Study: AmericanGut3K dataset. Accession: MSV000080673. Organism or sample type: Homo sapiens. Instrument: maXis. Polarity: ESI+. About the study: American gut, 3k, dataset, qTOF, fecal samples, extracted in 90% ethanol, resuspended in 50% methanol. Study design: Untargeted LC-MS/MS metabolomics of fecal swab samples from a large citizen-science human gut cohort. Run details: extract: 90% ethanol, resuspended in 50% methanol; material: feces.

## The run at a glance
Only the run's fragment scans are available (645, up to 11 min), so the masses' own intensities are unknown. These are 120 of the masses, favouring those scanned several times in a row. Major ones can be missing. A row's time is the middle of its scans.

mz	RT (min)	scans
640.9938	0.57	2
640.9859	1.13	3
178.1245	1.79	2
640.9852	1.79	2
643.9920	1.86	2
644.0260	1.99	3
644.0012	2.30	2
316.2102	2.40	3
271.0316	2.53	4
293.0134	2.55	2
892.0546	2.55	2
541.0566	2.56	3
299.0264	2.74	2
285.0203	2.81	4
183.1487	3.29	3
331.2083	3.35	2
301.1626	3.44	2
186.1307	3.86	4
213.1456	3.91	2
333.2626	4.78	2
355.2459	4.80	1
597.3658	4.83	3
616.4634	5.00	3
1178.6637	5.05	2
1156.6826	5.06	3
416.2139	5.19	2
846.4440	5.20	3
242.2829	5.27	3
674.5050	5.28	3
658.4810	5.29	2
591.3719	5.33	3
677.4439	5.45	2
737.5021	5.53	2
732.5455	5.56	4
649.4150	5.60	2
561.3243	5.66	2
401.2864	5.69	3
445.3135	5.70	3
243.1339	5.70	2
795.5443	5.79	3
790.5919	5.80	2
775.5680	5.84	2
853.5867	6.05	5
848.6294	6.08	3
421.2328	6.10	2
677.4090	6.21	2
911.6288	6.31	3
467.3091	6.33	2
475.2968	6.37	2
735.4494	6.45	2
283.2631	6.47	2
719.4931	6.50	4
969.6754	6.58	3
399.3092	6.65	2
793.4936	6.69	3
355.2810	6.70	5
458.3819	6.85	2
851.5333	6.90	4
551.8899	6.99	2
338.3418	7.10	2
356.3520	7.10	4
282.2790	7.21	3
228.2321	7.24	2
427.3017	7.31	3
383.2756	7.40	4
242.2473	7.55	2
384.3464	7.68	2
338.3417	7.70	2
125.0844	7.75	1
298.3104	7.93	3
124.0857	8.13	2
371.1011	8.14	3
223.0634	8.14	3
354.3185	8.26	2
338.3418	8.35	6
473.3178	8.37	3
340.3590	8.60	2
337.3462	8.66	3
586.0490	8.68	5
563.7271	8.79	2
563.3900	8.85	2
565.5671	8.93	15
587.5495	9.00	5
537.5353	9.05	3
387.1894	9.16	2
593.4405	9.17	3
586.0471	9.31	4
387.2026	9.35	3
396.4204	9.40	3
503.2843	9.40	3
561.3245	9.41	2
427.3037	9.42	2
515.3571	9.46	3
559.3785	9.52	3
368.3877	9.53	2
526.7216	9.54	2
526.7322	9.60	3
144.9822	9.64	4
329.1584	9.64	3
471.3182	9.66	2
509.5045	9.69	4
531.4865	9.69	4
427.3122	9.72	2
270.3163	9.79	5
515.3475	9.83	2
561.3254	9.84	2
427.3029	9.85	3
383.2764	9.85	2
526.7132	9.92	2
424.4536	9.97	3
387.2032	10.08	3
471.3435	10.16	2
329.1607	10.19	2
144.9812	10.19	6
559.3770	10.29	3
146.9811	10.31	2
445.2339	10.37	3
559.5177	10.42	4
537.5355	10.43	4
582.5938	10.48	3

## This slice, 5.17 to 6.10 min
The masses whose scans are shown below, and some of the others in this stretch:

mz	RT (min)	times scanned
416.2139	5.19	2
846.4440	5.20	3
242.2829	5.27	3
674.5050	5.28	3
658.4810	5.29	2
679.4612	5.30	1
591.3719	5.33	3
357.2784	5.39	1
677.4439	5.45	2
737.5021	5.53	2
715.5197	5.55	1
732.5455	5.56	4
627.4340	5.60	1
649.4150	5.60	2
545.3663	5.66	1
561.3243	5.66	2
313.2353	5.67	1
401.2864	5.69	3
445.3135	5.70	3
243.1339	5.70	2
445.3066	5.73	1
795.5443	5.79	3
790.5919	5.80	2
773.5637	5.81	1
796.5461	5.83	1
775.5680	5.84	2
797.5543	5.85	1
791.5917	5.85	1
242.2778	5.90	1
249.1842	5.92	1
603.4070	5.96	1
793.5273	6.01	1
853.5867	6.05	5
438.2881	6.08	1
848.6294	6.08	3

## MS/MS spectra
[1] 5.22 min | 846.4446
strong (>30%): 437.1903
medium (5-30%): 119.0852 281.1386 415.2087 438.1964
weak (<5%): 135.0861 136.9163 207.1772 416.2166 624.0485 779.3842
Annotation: Ion formula probably C48H64NO12+. This ion alone may not settle the call. (p = 0.72).
Peak formulas, by exact mass: m/z 119.0852 C9H11+; m/z 281.1386 C15H21O5+; m/z 415.2087 C24H31O6+; m/z 437.1903 C33H25O+

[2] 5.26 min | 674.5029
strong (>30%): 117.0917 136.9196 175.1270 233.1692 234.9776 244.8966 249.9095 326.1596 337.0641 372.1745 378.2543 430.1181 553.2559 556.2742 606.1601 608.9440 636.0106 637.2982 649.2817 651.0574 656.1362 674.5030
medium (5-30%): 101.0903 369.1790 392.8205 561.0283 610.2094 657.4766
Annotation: Composition C33H72NO12+; not identified further. This scan alone may not settle the call. Much of the strong signal is not assigned to this ion.

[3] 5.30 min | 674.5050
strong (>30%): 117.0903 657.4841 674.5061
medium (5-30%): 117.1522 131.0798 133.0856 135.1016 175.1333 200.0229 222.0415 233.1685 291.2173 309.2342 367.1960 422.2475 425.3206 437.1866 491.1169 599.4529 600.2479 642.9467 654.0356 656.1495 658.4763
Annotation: Composition C33H72NO12+; not identified further. This scan alone may not settle the call.

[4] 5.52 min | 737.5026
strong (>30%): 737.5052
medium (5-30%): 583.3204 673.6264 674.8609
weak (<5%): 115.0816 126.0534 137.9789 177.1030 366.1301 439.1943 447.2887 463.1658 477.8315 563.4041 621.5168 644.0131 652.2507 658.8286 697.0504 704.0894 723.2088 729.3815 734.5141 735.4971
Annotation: Ion formula probably C36H74NaO13+. This ion alone may not settle the call.

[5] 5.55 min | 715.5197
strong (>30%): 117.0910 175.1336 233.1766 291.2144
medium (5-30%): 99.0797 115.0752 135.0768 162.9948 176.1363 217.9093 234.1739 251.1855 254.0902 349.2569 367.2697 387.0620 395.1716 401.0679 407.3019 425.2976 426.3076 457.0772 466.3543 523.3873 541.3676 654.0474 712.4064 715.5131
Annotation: Tentatively PPG (12), CC(O)COC(C)COC(C)COC(C)COC(C)COC(C)COC(C)COC(C)COC(C)COC(C)COC(C)COC(C)CO (C36H74O13, [M+H]+). (p = 0.70). Class: Organooxygen compounds.
Structure candidates for C36H74O13 [M+H]+, most likely first: PPG (12), CC(O)COC(C)COC(C)COC(C)COC(C)COC(C)COC(C)COC(C)COC(C)COC(C)COC(C)COC(C)CO (0.70); other (0.30)
Peak formulas, by exact mass: m/z 99.0797 C6H11O+; m/z 115.0752 C6H11O2+; m/z 117.0910 C6H13O2+; m/z 175.1336 C9H19O3+; m/z 251.1855 C12H27O5+; m/z 291.2144 C15H31O5+; m/z 349.2569 C18H37O6+; m/z 367.2697 C18H39O7+; m/z 407.3019 C21H43O7+; m/z 715.5131 C36H75O13+ (precursor)

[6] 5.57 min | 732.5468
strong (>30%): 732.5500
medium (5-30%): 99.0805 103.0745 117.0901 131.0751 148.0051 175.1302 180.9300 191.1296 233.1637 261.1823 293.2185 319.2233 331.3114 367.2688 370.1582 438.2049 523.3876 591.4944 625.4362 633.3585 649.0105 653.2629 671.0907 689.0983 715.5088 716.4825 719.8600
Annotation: Comes out with scan 5, and together they fit one molecule, C36H74O13, as [M+H]+ there and [M+NH4]+ here. That would make the ion C36H78NO13+.

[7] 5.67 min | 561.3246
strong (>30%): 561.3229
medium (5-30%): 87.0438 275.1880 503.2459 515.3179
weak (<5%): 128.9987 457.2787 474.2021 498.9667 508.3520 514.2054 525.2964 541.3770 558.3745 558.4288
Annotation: Composition C26H50NaO11+; not identified further. This scan alone may not settle the call.

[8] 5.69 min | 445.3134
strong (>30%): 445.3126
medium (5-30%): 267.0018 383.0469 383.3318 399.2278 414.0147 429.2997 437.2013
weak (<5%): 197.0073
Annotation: Composition C22H46NaO7+; not identified further. This ion alone may not settle the call.

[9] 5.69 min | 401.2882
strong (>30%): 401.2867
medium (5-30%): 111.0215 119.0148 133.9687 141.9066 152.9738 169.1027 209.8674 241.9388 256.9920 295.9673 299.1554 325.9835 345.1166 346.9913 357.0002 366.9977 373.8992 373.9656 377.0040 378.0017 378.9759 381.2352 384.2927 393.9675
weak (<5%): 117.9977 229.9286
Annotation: Ion formula probably C20H42NaO6+. This ion alone may not settle the call.

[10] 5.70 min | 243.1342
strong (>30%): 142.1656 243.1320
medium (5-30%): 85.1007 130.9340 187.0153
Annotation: Ion formula probably C14H20NaO2+. This scan alone may not settle the call.

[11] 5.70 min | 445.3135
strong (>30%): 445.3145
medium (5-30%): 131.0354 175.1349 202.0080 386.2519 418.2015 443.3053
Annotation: Composition C22H46NaO7+; not identified further. This ion alone may not settle the call.

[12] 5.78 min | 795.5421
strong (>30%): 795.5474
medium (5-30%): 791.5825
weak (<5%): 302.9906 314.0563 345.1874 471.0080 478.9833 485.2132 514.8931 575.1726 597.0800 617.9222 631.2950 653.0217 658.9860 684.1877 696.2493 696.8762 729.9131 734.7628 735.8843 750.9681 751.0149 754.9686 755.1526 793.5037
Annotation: Ion formula probably C39H80NaO14+. This ion alone may not settle the call.

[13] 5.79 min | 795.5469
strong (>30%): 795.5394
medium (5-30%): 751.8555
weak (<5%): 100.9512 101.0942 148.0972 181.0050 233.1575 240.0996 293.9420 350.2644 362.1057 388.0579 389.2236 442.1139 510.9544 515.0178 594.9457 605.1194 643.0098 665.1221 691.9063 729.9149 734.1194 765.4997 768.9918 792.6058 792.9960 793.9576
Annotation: Ion formula probably C39H80NaO14+. This ion alone may not settle the call.

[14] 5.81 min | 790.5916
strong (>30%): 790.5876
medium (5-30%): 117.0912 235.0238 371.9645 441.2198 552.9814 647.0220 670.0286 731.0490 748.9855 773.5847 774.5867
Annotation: Ion formula probably C39H84NO14+. This scan alone may not settle the call.

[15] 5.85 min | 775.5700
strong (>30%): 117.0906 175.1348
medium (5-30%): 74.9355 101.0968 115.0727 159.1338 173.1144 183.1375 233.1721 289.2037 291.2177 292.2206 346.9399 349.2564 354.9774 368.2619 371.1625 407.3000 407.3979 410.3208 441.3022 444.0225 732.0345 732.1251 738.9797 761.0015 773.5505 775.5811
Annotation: Ion formula probably C39H81O14+. The selected precursor is its M+2 isotope peak.

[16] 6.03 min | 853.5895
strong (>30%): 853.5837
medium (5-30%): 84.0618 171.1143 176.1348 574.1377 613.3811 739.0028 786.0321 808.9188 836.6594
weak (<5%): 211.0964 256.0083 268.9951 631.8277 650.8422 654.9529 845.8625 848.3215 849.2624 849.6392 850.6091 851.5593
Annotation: Ion formula probably C42H86NaO15+. This ion alone may not settle the call.

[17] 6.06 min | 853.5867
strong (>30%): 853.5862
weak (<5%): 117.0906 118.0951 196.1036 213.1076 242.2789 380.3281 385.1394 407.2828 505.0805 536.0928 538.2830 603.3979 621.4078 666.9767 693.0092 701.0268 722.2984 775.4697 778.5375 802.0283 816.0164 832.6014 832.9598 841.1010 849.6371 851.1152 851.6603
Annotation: Ion formula probably C42H86NaO15+. This ion alone may not settle the call.

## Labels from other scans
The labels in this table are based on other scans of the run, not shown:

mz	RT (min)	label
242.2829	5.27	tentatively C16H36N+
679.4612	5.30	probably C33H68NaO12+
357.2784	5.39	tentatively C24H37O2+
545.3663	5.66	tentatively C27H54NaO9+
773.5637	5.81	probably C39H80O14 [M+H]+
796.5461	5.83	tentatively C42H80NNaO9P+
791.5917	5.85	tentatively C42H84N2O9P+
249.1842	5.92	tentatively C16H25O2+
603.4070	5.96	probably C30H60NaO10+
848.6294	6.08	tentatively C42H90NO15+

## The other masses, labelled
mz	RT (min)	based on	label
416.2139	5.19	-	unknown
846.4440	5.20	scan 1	tentatively C48H64NO12+
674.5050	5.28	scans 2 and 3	probably C33H72NO12+ (the spectrum may be mixed)
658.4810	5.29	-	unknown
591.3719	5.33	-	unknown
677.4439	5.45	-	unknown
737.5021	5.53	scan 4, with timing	probably [M+Na]+ of the molecule that gives 715.5197 (tentatively PPG (12)), usually a lab contaminant
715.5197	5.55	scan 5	tentatively PPG (12), C36H74O13 [M+H]+, usually a lab contaminant
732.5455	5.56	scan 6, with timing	probably [M+NH4]+ of the molecule that gives 715.5197 (tentatively PPG (12)), usually a lab contaminant
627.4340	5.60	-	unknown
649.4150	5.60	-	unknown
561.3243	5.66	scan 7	probably C26H50NaO11+
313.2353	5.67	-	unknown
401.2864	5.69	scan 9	tentatively C20H42NaO6+
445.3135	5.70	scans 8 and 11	probably C22H46NaO7+
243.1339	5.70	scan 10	tentatively C14H20NaO2+
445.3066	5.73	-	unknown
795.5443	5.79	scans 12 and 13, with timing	probably [M+Na]+ of the molecule that gives 773.5637 (C39H80O14)
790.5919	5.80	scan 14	tentatively C39H84NO14+
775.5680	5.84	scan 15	perhaps an isotope peak of C39H81O14+
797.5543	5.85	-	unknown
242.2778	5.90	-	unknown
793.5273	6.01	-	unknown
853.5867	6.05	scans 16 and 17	tentatively C42H86NaO15+
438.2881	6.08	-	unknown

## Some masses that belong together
- At 5.55 min, 3 masses probably come from one molecule, tentatively PPG (12) (C36H74O13), usually a lab contaminant: 715.5197 [M+H]+, 737.5021 [M+Na]+ and 732.5455 [M+NH4]+.
- At 5.81 min, 2 masses probably come from one molecule, C39H80O14: 773.5637 [M+H]+ and 795.5443 [M+Na]+.